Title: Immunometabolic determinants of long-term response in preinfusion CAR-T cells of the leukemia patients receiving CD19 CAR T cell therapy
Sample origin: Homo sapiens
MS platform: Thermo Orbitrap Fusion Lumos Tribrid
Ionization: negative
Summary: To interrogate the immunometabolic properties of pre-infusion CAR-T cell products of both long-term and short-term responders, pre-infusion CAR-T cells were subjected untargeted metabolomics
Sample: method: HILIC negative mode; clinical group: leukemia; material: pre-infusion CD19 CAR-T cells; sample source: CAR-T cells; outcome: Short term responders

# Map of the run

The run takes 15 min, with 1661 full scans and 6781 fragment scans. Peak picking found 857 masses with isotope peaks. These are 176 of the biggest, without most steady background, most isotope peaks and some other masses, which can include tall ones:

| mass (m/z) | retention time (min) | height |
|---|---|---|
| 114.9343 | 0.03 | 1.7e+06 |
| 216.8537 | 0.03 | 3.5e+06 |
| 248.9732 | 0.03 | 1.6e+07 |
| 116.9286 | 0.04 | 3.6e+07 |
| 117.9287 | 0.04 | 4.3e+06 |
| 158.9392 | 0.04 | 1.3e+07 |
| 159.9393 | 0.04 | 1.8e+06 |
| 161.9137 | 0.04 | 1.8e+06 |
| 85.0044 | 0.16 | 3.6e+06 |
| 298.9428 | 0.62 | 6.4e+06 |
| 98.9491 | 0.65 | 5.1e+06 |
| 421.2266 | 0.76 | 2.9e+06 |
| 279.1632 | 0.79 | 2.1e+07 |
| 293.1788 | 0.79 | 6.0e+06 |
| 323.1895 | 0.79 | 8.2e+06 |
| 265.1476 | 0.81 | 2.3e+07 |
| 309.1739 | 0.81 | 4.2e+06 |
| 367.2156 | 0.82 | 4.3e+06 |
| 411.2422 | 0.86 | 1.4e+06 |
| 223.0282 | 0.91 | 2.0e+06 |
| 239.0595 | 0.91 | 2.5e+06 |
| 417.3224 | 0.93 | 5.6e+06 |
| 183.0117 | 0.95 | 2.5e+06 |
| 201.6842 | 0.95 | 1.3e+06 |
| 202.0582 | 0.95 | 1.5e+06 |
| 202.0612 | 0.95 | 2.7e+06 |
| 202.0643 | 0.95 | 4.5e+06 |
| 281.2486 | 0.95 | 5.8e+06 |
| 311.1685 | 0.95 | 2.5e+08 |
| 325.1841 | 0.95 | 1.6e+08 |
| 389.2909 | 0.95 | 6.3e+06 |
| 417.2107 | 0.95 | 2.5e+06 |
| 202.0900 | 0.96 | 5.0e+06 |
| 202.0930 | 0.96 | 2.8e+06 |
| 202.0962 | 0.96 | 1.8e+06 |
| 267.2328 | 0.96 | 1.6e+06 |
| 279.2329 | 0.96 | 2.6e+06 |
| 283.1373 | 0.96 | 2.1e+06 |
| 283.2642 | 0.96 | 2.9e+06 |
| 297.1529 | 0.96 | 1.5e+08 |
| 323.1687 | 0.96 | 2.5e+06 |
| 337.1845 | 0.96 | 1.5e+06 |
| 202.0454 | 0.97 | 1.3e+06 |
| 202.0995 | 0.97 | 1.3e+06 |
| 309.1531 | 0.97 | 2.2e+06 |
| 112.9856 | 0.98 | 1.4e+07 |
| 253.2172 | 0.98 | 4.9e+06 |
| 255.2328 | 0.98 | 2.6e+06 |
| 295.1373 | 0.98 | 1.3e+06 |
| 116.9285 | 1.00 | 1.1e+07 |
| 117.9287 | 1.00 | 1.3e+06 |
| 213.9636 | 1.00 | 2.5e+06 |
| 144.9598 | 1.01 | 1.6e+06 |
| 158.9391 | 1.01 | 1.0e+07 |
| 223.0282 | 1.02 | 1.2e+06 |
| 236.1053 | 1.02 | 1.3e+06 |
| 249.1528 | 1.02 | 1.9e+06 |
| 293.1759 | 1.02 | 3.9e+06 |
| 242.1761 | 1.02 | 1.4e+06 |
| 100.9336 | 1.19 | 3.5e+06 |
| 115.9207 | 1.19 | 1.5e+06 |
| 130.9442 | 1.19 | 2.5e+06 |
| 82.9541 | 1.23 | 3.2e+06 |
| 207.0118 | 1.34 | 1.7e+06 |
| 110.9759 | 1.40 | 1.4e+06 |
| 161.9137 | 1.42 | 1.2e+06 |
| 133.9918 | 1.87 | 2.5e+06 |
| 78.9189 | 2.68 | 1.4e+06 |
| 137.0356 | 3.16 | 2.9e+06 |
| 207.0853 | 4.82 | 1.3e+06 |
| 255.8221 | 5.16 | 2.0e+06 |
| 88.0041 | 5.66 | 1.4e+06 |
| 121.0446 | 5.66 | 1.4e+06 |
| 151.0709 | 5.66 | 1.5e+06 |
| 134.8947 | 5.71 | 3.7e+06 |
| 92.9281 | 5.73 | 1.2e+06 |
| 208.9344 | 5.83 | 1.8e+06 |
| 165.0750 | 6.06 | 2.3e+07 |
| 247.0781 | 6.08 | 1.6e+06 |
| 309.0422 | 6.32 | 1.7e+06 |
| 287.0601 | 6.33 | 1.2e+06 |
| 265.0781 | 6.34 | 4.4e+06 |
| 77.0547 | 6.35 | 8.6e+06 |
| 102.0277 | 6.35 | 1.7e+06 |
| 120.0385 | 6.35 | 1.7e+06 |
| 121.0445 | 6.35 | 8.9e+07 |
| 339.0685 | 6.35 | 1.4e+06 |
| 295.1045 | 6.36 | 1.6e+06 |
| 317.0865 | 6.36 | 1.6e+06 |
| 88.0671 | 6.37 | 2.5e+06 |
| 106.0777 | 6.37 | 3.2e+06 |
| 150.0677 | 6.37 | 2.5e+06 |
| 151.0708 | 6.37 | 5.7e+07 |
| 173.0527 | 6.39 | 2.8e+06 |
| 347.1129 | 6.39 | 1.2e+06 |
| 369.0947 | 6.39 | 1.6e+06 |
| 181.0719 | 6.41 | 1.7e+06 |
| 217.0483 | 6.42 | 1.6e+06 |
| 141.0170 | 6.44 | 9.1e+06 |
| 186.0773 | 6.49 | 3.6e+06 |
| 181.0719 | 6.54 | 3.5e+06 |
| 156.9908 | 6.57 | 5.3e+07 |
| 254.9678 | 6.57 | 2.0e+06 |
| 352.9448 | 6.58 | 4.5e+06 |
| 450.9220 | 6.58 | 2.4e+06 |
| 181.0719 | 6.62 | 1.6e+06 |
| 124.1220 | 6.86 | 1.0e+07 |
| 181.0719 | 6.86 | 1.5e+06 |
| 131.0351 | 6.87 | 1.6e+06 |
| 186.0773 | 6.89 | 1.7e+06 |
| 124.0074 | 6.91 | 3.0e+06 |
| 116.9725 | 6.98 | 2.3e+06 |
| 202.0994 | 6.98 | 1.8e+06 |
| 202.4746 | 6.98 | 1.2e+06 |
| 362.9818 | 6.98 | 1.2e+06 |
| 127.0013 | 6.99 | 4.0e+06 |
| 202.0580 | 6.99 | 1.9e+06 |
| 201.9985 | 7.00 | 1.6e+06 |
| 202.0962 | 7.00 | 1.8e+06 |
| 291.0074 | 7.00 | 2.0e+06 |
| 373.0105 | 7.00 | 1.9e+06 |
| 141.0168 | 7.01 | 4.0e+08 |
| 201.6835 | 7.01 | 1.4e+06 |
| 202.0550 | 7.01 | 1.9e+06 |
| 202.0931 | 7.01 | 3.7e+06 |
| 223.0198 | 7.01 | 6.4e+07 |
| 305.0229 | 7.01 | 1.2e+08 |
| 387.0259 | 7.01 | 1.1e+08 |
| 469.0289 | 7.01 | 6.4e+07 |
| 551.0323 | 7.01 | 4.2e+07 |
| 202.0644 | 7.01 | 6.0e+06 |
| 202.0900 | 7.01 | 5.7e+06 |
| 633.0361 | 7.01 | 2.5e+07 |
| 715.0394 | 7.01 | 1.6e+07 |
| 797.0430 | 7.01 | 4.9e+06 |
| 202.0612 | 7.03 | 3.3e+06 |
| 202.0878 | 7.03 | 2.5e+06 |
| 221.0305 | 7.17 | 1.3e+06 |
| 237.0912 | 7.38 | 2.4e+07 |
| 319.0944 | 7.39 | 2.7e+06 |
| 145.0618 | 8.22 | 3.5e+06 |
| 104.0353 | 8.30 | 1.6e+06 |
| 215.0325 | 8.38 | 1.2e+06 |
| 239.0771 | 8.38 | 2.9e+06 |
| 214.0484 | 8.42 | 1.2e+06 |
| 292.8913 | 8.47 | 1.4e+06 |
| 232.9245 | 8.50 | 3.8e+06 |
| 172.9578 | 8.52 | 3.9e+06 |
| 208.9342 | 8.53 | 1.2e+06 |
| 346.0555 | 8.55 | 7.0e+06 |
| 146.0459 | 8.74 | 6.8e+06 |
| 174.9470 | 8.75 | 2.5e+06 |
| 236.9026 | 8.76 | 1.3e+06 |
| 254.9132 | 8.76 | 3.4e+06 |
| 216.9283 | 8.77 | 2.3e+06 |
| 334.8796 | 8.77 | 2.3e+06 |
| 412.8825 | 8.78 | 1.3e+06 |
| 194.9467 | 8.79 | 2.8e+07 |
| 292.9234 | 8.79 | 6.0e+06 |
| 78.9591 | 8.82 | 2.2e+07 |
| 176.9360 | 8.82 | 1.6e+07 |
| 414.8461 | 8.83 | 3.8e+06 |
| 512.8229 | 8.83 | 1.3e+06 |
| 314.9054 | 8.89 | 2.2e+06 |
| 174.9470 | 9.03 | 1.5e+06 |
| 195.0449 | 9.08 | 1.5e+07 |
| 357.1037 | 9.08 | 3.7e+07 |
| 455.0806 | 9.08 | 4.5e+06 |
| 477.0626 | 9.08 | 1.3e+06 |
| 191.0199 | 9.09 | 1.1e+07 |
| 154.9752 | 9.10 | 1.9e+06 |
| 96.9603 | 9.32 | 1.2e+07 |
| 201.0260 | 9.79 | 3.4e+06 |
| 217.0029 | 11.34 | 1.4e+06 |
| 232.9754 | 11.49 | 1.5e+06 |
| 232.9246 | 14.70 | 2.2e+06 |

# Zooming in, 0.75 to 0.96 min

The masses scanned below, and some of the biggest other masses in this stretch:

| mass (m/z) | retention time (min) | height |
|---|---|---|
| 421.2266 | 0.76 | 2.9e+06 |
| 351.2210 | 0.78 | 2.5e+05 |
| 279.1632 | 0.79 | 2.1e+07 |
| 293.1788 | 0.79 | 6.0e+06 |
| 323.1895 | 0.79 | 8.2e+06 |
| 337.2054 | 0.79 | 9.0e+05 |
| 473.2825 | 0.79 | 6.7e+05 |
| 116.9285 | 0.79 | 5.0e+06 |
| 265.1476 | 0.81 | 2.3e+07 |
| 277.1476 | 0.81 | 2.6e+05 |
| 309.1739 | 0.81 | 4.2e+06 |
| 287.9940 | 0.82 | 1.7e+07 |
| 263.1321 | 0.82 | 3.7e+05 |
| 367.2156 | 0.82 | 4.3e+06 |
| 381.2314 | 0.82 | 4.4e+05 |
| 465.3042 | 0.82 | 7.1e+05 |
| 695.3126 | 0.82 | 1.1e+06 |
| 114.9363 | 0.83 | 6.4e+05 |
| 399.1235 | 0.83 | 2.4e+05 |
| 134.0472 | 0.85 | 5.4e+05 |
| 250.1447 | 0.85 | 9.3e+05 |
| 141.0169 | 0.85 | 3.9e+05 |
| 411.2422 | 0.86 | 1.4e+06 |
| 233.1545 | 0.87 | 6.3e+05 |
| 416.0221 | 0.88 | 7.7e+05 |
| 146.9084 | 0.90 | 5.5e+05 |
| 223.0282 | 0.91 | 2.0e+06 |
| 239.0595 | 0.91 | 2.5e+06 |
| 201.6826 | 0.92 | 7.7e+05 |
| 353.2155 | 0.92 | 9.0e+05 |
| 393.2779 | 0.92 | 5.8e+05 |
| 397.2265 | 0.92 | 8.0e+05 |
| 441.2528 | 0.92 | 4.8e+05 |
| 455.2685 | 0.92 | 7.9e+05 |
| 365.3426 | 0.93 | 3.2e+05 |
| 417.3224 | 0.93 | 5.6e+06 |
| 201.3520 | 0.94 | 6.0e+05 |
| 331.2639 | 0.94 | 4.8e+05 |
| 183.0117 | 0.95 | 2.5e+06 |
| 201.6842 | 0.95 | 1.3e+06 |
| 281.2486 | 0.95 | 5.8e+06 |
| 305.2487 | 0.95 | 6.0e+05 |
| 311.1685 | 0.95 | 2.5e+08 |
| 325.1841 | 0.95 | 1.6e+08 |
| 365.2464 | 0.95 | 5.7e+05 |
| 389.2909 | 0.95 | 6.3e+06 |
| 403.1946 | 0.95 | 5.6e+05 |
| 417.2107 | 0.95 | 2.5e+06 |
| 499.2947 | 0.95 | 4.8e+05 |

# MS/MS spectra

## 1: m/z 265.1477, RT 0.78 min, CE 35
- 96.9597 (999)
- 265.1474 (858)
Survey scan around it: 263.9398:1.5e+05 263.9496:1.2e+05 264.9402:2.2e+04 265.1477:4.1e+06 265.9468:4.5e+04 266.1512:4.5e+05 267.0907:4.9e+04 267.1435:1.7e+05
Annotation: Likely Dodecyl sulfate, CCCCCCCCCCCCOS(=O)(=O)O or a close isomer (C12H26O4S, [M-H]-). Confidence 0.82. Likely class: Organic sulfuric acids and derivatives.
Fragment ions: 265.1474 precursor; 96.9597 HO4S-
Possible structures for C12H26O4S [M-H]- (probability): Dodecyl sulfate, CCCCCCCCCCCCOS(=O)(=O)O, p=0.46; other, p=0.54

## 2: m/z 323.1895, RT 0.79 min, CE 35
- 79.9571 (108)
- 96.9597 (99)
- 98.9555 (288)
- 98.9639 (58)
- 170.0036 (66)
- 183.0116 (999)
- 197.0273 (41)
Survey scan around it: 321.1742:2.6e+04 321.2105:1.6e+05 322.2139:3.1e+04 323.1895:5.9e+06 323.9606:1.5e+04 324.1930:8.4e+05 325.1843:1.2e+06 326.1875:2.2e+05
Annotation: Ion formula C15H31O5S-; adduct and structure open. This scan alone may not settle the call. Some main peaks are unassigned, so the spectrum may be mixed.

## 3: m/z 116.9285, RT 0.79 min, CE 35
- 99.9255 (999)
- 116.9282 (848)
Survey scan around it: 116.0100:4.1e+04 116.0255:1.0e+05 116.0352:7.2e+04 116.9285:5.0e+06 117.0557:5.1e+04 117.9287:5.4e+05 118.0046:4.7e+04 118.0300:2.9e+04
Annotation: Reads as inorganic or metal-containing ion. This scan alone may not settle the call. Confidence 0.78.

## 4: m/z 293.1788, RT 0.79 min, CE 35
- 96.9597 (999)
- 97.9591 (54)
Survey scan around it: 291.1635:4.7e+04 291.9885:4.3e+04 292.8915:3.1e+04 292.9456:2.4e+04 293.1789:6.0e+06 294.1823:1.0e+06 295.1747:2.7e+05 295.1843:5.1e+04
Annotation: C14H29O4S-; most likely C14H30O4S as [M-H]-. No structure assigned. Confidence 0.99. Likely class: Organic sulfuric acids and derivatives.
Fragment ions: 96.9597 HO4S-
Possible structures for C14H30O4S [M-H]- (probability): sodium-tetradecyl-sulfate, CCCCC(CC)CCC(CC(C)C)OS(=O)(=O)O, p=0.46; Myristyl sulfate, CCCCCCCCCCCCCCOS(=O)(=O)O, p=0.13; other, p=0.41

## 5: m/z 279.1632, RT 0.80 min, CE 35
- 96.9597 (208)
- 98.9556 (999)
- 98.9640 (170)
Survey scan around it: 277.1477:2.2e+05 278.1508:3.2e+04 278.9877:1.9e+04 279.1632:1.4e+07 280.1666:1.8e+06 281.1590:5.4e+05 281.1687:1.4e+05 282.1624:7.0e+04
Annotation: Reads as inorganic or metal-containing ion. Confidence 0.80.

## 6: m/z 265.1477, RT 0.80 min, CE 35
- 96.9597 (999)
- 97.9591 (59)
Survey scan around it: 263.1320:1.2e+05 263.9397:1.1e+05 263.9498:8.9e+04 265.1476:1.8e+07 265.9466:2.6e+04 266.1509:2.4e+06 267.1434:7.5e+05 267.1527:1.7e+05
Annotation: C12H25O4S-; most likely C12H26O4S as [M-H]-. No structure assigned. Confidence 0.83. Likely class: Organic sulfuric acids and derivatives.
Fragment ions: 96.9597 HO4S-

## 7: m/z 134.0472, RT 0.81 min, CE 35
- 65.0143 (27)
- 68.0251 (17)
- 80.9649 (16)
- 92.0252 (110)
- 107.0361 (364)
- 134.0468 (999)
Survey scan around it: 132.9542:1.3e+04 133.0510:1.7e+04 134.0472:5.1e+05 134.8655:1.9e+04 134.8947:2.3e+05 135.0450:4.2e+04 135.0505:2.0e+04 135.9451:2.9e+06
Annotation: C5H5N5, seen as [M-H]-; assigned to Adenine, Nc1nc[nH]c2ncnc1-2. Confidence 0.95.
Fragment ions: 134.0468 precursor; 107.0361 C4H3N4-; 92.0252 C4H2N3-; 65.0143 C3HN2-
Possible structures for C5H5N5 [M-H]- (probability): Adenine, Nc1nc[nH]c2ncnc1-2, p=0.95; other, p=0.05

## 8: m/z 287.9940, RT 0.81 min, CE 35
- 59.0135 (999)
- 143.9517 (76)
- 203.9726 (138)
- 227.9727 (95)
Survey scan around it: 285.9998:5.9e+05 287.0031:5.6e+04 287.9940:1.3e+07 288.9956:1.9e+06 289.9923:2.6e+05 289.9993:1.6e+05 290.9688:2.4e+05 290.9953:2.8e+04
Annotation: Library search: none. Tentative formulas, best first: C8H6N3O7S-, score 0.10; C8H8N3O5P2-, score 0.08. Small ions: 59.0135 C2H3O2-.

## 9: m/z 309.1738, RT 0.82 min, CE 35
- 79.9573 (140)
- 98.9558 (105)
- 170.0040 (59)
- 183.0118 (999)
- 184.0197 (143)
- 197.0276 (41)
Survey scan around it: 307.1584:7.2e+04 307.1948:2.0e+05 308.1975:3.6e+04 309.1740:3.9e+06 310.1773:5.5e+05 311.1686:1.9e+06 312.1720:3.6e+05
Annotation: Tentative composition C14H29O5S-. Some main peaks are unassigned, so the spectrum may be mixed.

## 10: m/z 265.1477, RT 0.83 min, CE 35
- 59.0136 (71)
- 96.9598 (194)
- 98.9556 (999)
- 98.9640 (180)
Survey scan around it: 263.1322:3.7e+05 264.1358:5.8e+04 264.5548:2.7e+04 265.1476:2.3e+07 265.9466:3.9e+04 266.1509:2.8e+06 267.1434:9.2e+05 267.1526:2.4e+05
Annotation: Reads as inorganic or metal-containing ion. Confidence 0.80.

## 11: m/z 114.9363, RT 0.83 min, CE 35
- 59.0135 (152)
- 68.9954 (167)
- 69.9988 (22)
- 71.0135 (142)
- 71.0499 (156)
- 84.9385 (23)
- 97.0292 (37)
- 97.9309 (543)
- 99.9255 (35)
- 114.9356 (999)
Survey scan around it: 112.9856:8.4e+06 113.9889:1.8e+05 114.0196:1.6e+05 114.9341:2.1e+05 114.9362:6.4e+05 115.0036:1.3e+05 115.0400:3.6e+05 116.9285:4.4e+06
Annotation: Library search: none. Formula: undetermined. The spectrum may be mixed.

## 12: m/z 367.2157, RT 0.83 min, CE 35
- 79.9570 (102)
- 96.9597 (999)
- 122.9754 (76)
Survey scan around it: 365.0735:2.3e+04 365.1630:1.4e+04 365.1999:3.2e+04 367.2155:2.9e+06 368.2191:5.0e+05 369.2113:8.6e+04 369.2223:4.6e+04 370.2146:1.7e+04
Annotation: [M-H]- of C17H36O6S; a weak lead is 2-(2-tridecoxyethoxy)ethyl hydrogen sulfate, CCCCCCCCCCCCCOCCOCCOS(=O)(=O)O or something close to it. Confidence 0.57. Likely class: Organic sulfuric acids and derivatives.
Fragment ions: 122.9754 C2H3O4S-; 96.9597 HO4S-

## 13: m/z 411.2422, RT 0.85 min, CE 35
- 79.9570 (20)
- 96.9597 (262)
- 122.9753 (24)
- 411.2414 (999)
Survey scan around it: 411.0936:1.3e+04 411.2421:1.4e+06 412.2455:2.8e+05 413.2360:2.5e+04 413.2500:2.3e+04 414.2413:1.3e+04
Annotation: C19H39O7S-; most likely C19H40O7S as [M-H]-. No structure assigned. Confidence 0.85. Likely class: Organic sulfuric acids and derivatives.
Fragment ions: 411.2414 precursor; 122.9753 C2H3O4S-; 96.9597 HO4S-
Possible structures for C19H40O7S [M-H]- (probability): 2-[2-(2-tridecoxyethoxy)ethoxy]ethyl hydrogen sulfate, CCCCCCCCCCCCCOCCOCCOCCOS(=O)(=O)O, p=0.41; CCCCCC(CC)OCC(OOS(=O)(=O)O)C(O)C(CC)CCCCC, p=0.06; other, p=0.53

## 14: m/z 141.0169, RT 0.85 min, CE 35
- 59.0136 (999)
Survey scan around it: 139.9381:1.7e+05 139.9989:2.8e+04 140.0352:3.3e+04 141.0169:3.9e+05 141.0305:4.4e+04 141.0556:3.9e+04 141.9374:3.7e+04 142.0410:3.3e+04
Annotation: C4H6NaO4-; most likely C4H8O4 as [M+Na-2H]-. No structure assigned. This ion alone may not settle the call. Confidence 0.83.
Fragment ions: 59.0136 C2H3O2-

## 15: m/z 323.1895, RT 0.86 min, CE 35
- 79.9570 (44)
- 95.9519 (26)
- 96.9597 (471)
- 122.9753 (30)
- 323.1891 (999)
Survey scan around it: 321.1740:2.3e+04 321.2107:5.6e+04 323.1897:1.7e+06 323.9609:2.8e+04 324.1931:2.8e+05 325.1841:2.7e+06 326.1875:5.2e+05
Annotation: Likely 2-tridecoxyethyl hydrogen sulfate, CCCCCCCCCCCCCOCCOS(=O)(=O)O or a close isomer (C15H32O5S, [M-H]-). Confidence 0.70. Likely class: Organic sulfuric acids and derivatives.
Fragment ions: 323.1891 precursor; 122.9753 C2H3O4S-; 96.9597 HO4S-

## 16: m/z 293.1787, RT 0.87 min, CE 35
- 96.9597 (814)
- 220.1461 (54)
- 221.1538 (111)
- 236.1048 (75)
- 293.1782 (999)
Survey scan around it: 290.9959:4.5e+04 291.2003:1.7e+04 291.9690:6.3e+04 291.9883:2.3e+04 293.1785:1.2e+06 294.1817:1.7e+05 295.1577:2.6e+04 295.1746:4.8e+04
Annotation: [M-H]- of C14H30O4S; a weak lead is Myristyl sulfate, CCCCCCCCCCCCCCOS(=O)(=O)O or something close to it. Confidence 0.51. Likely class: Organic sulfuric acids and derivatives.
Fragment ions: 293.1782 precursor; 221.1538 C14H21O2-; 96.9597 HO4S-

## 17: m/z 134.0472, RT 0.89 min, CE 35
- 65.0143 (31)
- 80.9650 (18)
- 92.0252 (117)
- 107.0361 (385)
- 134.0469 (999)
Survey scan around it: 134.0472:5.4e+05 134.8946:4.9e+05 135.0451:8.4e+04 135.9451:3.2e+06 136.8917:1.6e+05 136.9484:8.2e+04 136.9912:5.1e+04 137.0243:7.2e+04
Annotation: C5H5N5, seen as [M-H]-; assigned to Adenine, Nc1nc[nH]c2ncnc1-2. Confidence 0.95.
Fragment ions: 134.0469 precursor; 107.0361 C4H3N4-; 92.0252 C4H2N3-; 65.0143 C3HN2-
Possible structures for C5H5N5 [M-H]- (probability): Adenine, Nc1nc[nH]c2ncnc1-2, p=0.95; other, p=0.05

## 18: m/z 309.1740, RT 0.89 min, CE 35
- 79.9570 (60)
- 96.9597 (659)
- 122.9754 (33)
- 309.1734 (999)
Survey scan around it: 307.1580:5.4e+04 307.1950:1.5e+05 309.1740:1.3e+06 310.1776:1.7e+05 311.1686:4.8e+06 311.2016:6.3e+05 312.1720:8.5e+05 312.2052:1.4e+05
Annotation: [M-H]- of C14H30O5S; a weak lead is C12-ae1s (tentative), CCCCCCCCCCCCOCCOS(=O)(=O)O or something close to it. Confidence 0.68. Likely class: Organic sulfuric acids and derivatives.
Fragment ions: 309.1734 precursor; 122.9754 C2H3O4S-; 96.9597 HO4S-

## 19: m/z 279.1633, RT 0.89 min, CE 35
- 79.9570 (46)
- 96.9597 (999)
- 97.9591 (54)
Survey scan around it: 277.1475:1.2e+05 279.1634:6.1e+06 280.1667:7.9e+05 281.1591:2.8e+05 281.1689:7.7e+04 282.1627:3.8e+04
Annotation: Probably not a sample metabolite as such: calcium adduct ion, CaC15H27O2-. Confidence 0.83.

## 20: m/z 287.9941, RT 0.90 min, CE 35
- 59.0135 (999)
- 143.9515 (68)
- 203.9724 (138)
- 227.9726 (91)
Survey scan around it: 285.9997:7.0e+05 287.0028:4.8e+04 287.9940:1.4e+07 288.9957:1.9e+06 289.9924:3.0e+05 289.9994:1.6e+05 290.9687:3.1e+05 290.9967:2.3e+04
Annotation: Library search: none. Tentative formulas, best first: C8H8N3O5P2-, score 0.12. Small ions: 59.0135 C2H3O2-.

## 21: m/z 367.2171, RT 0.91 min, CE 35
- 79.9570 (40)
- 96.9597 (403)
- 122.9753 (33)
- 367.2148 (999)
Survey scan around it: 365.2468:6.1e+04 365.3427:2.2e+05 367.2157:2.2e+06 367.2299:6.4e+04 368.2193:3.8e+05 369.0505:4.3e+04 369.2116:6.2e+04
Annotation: [M-H]- of C17H36O6S; a weak lead is 2-(2-tridecoxyethoxy)ethyl hydrogen sulfate, CCCCCCCCCCCCCOCCOCCOS(=O)(=O)O or something close to it. Confidence 0.57.
Fragment ions: 367.2148 precursor; 122.9753 C2H3O4S-; 96.9597 HO4S-

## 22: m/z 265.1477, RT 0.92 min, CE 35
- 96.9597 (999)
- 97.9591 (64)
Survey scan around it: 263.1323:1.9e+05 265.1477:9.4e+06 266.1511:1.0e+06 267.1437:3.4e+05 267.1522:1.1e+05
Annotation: C12H25O4S-; most likely C12H26O4S as [M-H]-. No structure assigned. Confidence 0.78.
Fragment ions: 96.9597 HO4S-
Possible structures for C12H26O4S [M-H]- (probability): Dodecyl sulfate, CCCCCCCCCCCCOS(=O)(=O)O, p=0.10; CCCCCCCCC(C)(C)COS(=O)(=O)O (in silico), p=0.07; other, p=0.83

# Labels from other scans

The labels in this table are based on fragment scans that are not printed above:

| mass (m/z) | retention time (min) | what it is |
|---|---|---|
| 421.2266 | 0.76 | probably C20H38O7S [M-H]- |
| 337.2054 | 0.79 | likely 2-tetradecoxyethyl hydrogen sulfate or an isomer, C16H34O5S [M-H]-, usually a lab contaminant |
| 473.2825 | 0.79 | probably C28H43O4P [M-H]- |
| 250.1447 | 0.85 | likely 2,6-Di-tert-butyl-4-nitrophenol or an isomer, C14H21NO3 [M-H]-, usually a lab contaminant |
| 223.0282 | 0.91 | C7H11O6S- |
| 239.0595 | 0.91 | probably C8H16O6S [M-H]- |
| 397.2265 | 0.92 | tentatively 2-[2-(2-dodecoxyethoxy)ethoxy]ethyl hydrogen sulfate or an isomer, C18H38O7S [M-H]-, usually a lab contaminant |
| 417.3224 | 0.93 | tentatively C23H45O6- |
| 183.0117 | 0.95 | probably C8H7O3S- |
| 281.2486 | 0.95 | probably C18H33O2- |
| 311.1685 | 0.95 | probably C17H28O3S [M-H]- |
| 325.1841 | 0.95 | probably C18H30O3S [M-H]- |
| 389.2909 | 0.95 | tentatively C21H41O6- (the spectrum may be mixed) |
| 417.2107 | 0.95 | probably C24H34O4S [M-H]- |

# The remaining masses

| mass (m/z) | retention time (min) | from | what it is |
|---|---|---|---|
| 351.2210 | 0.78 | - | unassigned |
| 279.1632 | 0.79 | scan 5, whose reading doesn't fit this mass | unassigned |
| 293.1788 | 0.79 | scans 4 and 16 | tentatively Myristyl sulfate or an isomer, C14H30O4S [M-H]-, usually a lab contaminant |
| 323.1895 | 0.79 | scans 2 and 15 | likely 2-tridecoxyethyl hydrogen sulfate or an isomer, C15H32O5S [M-H]- |
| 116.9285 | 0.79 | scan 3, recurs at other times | probably an inorganic or metal-containing ion (perhaps background, or a peak's tail) |
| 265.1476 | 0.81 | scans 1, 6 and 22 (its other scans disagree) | likely Dodecyl sulfate or an isomer, C12H26O4S [M-H]-, usually a lab contaminant |
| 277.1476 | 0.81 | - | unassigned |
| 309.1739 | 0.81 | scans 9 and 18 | tentatively C12-ae1s (tentative) or an isomer, C14H30O5S [M-H]-, usually a lab contaminant |
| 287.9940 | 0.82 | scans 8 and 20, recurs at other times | unassigned (perhaps background, or a peak's tail) |
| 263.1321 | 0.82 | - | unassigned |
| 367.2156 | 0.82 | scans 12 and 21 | tentatively 2-(2-tridecoxyethoxy)ethyl hydrogen sulfate or an isomer, C17H36O6S [M-H]-, usually a lab contaminant |
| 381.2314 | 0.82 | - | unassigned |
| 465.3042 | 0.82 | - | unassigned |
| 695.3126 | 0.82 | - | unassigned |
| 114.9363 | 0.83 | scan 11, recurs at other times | unassigned (perhaps background, or a peak's tail) |
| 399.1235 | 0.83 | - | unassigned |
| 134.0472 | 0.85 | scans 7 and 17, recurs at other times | Adenine, C5H5N5 [M-H]- (perhaps background, or a peak's tail) |
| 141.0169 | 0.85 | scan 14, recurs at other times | probably C4H8O4 [M+Na-2H]- (perhaps background, or a peak's tail) |
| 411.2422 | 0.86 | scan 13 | probably C19H40O7S [M-H]- |
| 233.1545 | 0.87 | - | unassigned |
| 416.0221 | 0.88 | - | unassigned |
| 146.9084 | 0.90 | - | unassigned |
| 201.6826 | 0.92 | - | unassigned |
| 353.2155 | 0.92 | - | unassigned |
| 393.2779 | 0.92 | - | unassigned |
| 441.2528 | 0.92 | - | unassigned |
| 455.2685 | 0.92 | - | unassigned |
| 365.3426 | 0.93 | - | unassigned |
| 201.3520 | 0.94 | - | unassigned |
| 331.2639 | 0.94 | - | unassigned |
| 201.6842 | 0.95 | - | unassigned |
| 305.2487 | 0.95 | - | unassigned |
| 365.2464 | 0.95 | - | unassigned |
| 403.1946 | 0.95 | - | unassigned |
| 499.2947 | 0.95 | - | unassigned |